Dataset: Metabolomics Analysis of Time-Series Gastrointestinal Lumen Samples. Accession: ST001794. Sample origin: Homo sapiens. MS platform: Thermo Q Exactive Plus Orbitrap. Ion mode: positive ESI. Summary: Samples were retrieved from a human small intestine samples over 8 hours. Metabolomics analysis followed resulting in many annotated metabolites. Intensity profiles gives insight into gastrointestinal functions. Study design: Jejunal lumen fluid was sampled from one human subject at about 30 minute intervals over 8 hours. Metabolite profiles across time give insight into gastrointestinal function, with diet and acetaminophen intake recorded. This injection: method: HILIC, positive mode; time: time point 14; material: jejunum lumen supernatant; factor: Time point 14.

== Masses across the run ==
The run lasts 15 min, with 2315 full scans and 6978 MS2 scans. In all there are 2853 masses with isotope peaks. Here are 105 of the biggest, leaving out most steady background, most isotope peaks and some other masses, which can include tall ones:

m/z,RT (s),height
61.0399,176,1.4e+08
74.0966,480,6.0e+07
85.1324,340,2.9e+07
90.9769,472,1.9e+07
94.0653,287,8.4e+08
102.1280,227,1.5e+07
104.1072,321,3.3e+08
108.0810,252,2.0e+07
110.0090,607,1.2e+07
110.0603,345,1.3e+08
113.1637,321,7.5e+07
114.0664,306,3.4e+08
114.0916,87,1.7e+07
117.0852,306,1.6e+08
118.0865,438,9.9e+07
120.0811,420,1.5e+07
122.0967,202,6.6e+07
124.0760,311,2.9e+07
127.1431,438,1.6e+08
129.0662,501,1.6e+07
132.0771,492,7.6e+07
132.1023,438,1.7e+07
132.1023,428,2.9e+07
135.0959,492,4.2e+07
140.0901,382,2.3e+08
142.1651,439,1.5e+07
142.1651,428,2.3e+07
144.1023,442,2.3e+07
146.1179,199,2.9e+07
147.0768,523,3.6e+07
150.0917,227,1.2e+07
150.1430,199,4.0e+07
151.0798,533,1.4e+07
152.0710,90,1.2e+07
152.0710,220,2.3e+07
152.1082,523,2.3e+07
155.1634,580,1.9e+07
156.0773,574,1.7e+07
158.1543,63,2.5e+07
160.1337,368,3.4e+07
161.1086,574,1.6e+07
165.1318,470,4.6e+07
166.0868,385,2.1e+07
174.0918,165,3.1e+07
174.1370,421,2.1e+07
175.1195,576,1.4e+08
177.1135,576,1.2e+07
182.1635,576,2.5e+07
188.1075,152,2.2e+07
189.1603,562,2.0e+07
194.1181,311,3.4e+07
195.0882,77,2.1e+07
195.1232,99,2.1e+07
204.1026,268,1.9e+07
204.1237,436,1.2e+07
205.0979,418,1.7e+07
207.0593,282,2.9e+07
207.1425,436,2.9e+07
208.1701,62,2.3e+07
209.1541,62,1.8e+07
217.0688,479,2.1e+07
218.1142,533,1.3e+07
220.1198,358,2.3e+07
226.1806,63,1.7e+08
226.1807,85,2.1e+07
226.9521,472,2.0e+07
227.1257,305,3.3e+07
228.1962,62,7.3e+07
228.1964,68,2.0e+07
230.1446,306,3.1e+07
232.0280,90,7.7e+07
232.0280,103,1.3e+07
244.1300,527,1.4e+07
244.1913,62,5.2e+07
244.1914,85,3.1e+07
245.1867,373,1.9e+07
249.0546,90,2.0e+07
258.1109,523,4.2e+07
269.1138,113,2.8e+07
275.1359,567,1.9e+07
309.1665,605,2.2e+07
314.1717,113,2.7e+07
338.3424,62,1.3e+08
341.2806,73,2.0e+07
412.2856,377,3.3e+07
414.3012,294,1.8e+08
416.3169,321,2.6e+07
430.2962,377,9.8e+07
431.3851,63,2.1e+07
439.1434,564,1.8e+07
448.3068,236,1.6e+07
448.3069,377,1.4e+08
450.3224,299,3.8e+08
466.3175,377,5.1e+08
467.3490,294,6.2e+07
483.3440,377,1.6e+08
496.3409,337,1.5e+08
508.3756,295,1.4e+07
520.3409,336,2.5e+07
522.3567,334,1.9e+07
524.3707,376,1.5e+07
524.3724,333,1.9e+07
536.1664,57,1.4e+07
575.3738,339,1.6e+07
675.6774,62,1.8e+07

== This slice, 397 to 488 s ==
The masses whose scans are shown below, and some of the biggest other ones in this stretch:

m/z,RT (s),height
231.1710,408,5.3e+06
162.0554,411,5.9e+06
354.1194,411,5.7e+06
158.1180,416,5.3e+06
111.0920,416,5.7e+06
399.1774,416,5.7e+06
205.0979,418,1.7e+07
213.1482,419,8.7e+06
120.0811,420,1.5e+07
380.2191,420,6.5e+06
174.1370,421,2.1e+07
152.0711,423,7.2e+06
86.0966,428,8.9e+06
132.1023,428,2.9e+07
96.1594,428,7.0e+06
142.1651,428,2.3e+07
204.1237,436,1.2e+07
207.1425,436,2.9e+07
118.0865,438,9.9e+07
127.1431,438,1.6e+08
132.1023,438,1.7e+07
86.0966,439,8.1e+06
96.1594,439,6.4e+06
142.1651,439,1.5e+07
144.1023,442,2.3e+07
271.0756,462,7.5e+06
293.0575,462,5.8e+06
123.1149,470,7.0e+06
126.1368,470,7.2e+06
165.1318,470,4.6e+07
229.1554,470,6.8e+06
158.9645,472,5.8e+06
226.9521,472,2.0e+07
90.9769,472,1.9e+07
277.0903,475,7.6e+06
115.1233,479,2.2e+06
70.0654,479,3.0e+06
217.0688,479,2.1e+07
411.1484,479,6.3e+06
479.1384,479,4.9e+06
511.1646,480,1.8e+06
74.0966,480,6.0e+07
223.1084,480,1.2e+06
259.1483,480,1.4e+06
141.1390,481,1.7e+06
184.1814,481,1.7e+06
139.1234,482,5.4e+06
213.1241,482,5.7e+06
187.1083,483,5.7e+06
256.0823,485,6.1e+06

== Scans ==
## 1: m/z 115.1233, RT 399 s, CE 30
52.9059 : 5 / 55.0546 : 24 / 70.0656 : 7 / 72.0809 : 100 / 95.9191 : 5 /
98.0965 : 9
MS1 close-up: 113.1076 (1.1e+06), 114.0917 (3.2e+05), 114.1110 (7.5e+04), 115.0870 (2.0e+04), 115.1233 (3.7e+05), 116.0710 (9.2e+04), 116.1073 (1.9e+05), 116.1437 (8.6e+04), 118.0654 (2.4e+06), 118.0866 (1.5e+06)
C6H15N2+; most likely C6H14N2 as [M+H]+. No structure assigned. (p = 0.74).
Ranked candidates for C6H14N2 [M+H]+: 2,4,5-trimethylimidazolidine, CC1NC(C)C(C)N1 4%; 2-methyl-1,3-diazepane, CC1NCCCCN1 4%; N'-ethenylbutane-1,4-diamine, C=CNCCCCN 4%; 2-(aziridin-1-yl)-2-methylpropan-1-amine, CC(C)(CN)N1CC1 3%; other 85%
Annotated peaks: 55.0546 = C4H7+ (loss of C2H8N2); 70.0656 = C4H8N+ (loss of C2H7N); 72.0809 = C4H10N+ (loss of C2H5N); 98.0965 = C6H12N+ (loss of NH3)

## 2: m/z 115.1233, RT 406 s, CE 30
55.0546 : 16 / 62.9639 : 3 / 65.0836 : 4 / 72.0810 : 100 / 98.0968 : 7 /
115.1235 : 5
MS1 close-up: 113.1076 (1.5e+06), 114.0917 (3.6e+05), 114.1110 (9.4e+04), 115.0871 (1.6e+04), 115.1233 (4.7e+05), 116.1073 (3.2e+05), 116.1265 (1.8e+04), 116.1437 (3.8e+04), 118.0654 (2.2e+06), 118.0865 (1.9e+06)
C6H15N2+; most likely C6H14N2 as [M+H]+. No structure assigned. (p = 0.73).
Ranked candidates for C6H14N2 [M+H]+: 2,4,5-trimethylimidazolidine, CC1NC(C)C(C)N1 4%; 2-methyl-1,3-diazepane, CC1NCCCCN1 4%; N'-ethenylbutane-1,4-diamine, C=CNCCCCN 4%; 2-(aziridin-1-yl)-2-methylpropan-1-amine, CC(C)(CN)N1CC1 3%; other 85%
Annotated peaks: 55.0546 = C4H7+ (loss of C2H8N2); 72.0810 = C4H10N+ (loss of C2H5N); 98.0968 = C6H12N+ (loss of NH3); 115.1235 = precursor

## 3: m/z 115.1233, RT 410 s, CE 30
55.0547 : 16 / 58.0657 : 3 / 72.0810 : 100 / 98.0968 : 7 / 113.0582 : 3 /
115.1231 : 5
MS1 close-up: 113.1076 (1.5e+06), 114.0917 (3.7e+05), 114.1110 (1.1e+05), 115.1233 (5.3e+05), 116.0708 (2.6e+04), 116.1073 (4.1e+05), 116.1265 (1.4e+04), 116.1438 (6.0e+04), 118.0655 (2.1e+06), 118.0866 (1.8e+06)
C6H15N2+; most likely C6H14N2 as [M+H]+. No structure assigned. (p = 0.74).
Ranked candidates for C6H14N2 [M+H]+: 2,4,5-trimethylimidazolidine, CC1NC(C)C(C)N1 4%; 2-methyl-1,3-diazepane, CC1NCCCCN1 4%; N'-ethenylbutane-1,4-diamine, C=CNCCCCN 4%; 2-(aziridin-1-yl)-2-methylpropan-1-amine, CC(C)(CN)N1CC1 3%; other 85%
Annotated peaks: 55.0547 = C4H7+ (loss of C2H8N2); 72.0810 = C4H10N+ (loss of C2H5N); 98.0968 = C6H12N+ (loss of NH3); 115.1231 = precursor

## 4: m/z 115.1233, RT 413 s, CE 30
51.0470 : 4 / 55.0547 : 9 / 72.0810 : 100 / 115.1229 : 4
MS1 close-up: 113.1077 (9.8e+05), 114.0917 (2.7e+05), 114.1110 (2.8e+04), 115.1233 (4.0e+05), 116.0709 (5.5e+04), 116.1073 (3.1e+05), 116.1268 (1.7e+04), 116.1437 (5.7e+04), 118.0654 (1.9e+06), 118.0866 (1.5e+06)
The ion is C6H15N2+. (p = 0.99).
Annotated peaks: 55.0547 = C4H7+ (loss of C2H8N2); 72.0810 = C4H10N+ (loss of C2H5N); 115.1229 = precursor

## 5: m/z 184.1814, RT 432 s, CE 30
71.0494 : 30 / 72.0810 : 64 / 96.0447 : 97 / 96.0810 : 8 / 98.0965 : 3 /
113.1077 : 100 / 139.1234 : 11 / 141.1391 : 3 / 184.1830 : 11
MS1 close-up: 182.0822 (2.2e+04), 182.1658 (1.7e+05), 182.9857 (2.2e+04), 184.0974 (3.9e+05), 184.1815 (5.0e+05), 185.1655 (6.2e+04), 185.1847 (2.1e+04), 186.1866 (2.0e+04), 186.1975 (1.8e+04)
The ion is C10H22N3+. (p = 1.00).
Annotated peaks: 72.0810 = C4H10N+ (loss of C6H12N2); 96.0810 = C6H10N+ (loss of C4H12N2); 113.1077 = C6H13N2+ (loss of C4H9N); 139.1234 = C8H15N2+ (loss of C2H7N); 184.1830 = precursor

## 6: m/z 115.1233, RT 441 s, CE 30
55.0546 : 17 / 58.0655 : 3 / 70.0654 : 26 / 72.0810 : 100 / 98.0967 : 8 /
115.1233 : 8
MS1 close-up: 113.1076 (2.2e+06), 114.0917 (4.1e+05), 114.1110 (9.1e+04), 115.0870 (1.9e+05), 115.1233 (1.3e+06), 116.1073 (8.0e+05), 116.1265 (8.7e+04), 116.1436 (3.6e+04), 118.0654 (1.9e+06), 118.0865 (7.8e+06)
C6H15N2+; most likely C6H14N2 as [M+H]+. No structure assigned. (p = 0.74).
Ranked candidates for C6H14N2 [M+H]+: 2,4,5-trimethylimidazolidine, CC1NC(C)C(C)N1 4%; 2-methyl-1,3-diazepane, CC1NCCCCN1 4%; N'-ethenylbutane-1,4-diamine, C=CNCCCCN 4%; 2-(aziridin-1-yl)-2-methylpropan-1-amine, CC(C)(CN)N1CC1 3%; other 85%
Annotated peaks: 55.0546 = C4H7+ (loss of C2H8N2); 70.0654 = C4H8N+ (loss of C2H7N); 72.0810 = C4H10N+ (loss of C2H5N); 98.0967 = C6H12N+ (loss of NH3); 115.1233 = precursor

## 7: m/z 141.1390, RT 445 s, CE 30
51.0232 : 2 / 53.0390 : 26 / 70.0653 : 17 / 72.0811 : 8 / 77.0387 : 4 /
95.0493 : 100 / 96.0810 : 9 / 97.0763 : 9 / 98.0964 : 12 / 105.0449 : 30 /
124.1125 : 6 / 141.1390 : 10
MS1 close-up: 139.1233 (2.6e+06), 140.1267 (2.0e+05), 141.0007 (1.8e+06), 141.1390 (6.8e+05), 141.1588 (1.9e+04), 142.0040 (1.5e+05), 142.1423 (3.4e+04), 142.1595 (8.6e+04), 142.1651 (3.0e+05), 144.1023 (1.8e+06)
C8H17N2+; most likely C8H16N2 as [M+H]+. No structure assigned. Much of the strong signal is not assigned to this ion. The spectrum may be mixed.

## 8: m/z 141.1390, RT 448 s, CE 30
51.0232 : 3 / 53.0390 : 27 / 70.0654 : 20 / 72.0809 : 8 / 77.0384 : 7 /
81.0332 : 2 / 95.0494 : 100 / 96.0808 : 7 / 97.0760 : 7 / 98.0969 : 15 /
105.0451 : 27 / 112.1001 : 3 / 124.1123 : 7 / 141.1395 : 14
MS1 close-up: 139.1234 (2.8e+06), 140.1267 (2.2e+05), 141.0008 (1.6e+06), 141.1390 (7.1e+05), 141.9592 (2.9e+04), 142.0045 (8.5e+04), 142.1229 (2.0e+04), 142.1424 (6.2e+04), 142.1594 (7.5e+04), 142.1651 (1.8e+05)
C8H17N2+; most likely C8H16N2 as [M+H]+. No structure assigned. Much of the strong signal is not assigned to this ion. The spectrum may be mixed.

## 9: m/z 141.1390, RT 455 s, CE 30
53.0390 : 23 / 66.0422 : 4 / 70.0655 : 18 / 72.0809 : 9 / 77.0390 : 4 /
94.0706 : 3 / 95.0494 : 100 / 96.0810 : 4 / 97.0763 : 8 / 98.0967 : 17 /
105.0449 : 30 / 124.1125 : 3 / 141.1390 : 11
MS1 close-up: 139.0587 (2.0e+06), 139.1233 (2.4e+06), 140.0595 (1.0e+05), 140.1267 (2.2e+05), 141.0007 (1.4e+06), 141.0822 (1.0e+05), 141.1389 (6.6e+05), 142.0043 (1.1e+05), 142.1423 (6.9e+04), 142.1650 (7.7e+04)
C8H17N2+; most likely C8H16N2 as [M+H]+. No structure assigned. Much of the strong signal is not assigned to this ion. The spectrum may be mixed.

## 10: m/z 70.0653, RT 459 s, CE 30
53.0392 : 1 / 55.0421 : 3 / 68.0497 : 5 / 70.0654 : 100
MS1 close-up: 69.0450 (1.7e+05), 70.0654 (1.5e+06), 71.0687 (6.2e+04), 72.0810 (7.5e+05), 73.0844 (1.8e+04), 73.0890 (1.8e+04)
This mass peaks at the same time as that of scan 6, whose fragments include this mass, so it may be a piece broken off in the ion source. Without that clue: The ion is C4H8N+. May be an in-source fragment.

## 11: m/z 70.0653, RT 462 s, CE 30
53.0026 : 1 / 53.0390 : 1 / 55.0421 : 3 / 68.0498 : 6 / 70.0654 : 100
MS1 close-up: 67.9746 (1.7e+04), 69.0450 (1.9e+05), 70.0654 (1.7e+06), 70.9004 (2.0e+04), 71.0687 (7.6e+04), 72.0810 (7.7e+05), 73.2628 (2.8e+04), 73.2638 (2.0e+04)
This mass peaks at the same time as that of scan 6, which has this ion among its fragments, so it may be a piece broken off in the ion source. Without that clue: The ion is C4H8N+. May be an in-source fragment.

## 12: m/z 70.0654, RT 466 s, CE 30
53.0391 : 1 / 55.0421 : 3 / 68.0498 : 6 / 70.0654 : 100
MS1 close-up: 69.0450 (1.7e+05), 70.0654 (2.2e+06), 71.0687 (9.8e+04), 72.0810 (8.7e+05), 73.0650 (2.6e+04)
This mass peaks at the same time as that of scan 6, which has this ion among its fragments, so it may be a piece formed before the scan. Going by this scan only: The ion is C4H8N+. May be an in-source fragment.

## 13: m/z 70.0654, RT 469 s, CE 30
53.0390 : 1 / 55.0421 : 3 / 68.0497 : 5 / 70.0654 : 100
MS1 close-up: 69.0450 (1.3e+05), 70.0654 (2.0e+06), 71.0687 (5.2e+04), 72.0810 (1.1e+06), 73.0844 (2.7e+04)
This mass peaks at the same time as that of scan 6, which has this ion among its fragments, so it may be a piece formed before the scan. From this scan alone: The ion is C4H8N+. May be an in-source fragment.

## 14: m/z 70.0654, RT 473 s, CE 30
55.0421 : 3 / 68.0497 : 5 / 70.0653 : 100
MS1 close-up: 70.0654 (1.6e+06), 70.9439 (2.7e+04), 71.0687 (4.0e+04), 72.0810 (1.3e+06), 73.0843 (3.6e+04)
This mass peaks at the same time as that of scan 6, whose fragments include this mass, so it may be a piece broken off in the ion source. From this scan alone: The ion is C4H8N+. May be an in-source fragment.

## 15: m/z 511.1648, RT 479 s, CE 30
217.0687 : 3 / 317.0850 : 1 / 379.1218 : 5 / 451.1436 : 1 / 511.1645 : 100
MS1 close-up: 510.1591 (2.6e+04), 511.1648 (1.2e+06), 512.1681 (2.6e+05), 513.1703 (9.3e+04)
The ion is C18H32NaO15+. (p = 0.99).
Annotated peaks: 217.0687 = C7H14NaO6+; 317.0850 = C11H18NaO9+ (loss of C7H14O6); 379.1218 = C13H24NaO11+ (loss of C5H8O4); 451.1436 = C16H28NaO13+ (loss of C2H4O2); 511.1645 = precursor

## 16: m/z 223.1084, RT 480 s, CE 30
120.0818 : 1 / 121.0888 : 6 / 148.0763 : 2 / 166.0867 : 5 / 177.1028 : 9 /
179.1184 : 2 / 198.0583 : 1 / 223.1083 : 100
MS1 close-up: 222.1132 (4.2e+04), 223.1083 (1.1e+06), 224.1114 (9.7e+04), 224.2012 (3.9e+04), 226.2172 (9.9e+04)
C11H15N2O3+; most likely C11H14N2O3 as [M+H]+. No structure assigned. (p = 0.87). Likely class: Carboxylic acids and derivatives.
Annotated peaks: 120.0818 = C8H10N+ (loss of C3H5NO3); 121.0888 = C8H11N+•; 148.0763 = C9H10NO+ (loss of C2H5NO2); 166.0867 = C9H12NO2+ (loss of C2H3NO); 177.1028 = C10H13N2O+ (loss of CH2O2); 179.1184 = C10H15N2O+ (loss of CO2); 223.1083 = precursor

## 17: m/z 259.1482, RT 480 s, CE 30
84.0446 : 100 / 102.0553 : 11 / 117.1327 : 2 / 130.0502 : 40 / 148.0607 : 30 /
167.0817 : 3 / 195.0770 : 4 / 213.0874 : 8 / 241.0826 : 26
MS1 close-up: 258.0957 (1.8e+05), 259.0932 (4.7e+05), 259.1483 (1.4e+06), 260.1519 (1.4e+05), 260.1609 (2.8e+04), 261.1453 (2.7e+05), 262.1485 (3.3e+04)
Fragments with one fitting formula: 102.0553 C4H8NO2+, 84.0446 C4H6NO+. Possible markers: 84.0446 (glutamate or glutamine fragment). No formula scored well. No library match.

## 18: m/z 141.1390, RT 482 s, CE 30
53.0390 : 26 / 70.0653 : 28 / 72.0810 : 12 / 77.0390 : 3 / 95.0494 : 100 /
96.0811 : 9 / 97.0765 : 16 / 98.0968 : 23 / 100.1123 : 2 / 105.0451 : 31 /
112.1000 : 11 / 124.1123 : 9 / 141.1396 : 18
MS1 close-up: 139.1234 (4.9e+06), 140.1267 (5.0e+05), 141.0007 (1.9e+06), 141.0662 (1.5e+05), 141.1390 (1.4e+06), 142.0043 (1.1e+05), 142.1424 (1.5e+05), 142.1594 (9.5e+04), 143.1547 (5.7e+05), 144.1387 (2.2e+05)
C8H17N2+; most likely C8H16N2 as [M+H]+. No structure assigned. The spectrum may be mixed.

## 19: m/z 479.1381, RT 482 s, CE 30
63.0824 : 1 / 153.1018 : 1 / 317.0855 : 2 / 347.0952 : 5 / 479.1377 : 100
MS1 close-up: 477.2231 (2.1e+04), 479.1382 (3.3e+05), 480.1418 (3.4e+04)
Tentative composition C17H28NaO14+. (p = 0.88).
Annotated peaks: 317.0855 = C11H18NaO9+ (loss of C6H10O5); 347.0952 = C12H20NaO10+ (loss of C5H8O4); 479.1377 = precursor

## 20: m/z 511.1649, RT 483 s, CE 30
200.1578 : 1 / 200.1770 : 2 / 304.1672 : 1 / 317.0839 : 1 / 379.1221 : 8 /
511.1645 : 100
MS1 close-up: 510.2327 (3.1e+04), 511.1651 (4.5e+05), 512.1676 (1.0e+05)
Tentative composition C18H32NaO15+. (p = 0.88). Likely class: Organooxygen compounds.
Ranked candidates for C18H32O15 [M+Na]+: COC1OC(CO)C(OC2OC(CO)C(O)C(O)C2OC2OCC(O)C(O)C2O)C(O)C1O 27%; COC1OC(COC2OC(CO)C(O)C(OC3OC(CO)C(O)C3O)C2O)C(O)C(O)C1O 7%; COC1OC(COC2OC(CO)C(O)C(O)C2O)C(O)C(O)C1OC1OCC(O)C(O)C1O 6%; COC1OC(COC2OC(CO)C(O)C(O)C2OC2OC(CO)C(O)C2O)C(O)C(O)C1O 4%; other 56%
Annotated peaks: 379.1221 = C13H24NaO11+ (loss of C5H8O4); 511.1645 = precursor

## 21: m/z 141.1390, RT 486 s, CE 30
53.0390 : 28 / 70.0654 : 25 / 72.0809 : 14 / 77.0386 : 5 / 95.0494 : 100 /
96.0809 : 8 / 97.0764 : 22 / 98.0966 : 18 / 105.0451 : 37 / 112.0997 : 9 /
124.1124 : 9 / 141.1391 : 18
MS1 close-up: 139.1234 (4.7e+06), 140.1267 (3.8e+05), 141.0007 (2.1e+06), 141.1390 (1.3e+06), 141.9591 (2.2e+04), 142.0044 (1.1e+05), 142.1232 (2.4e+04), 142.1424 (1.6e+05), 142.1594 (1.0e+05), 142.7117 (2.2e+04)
C8H17N2+; most likely C8H16N2 as [M+H]+. No structure assigned. Much of the strong signal is not assigned to this ion. The spectrum may be mixed.

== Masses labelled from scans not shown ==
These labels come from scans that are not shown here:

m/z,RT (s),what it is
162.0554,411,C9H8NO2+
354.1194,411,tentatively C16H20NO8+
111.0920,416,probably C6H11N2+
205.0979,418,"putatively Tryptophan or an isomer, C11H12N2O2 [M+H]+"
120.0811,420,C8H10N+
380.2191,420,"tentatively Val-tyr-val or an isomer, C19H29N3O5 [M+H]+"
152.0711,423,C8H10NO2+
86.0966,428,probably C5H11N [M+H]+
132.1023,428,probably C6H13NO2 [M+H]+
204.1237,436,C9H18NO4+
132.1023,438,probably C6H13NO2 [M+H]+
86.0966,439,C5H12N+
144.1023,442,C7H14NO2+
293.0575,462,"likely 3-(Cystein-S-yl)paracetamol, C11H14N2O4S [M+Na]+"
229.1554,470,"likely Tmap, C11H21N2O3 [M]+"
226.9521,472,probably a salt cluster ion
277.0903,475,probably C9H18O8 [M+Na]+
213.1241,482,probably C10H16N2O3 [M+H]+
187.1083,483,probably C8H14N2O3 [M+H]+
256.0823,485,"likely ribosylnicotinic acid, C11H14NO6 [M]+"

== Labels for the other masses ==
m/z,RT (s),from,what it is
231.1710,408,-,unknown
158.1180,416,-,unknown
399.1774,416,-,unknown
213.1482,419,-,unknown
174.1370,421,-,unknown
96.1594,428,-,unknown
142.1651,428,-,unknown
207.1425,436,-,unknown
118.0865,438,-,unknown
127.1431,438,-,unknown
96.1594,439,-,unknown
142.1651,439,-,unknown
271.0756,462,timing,probably [M+H]+ of the molecule that gives 293.0575 (likely 3-(Cystein-S-yl)paracetamol)
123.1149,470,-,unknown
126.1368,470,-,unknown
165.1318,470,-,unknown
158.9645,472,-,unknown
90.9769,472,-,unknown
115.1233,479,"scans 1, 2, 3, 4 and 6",probably C6H14N2 [M+H]+
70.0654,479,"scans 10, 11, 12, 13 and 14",probably C4H8N+
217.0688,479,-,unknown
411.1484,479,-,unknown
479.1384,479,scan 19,tentatively C17H28NaO14+
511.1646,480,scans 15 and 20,C18H32NaO15+
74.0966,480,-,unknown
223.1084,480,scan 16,probably C11H14N2O3 [M+H]+
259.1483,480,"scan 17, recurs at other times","unknown (perhaps background, or a peak's tail)"
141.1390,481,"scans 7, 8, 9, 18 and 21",probably C8H16N2 [M+H]+ (the spectrum may be mixed)
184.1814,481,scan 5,C10H22N3+
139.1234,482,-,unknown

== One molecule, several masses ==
- At 462 s, 2 masses probably come from one molecule, likely 3-(Cystein-S-yl)paracetamol (C11H14N2O4S): 293.0575 [M+Na]+ and 271.0756 [M+H]+.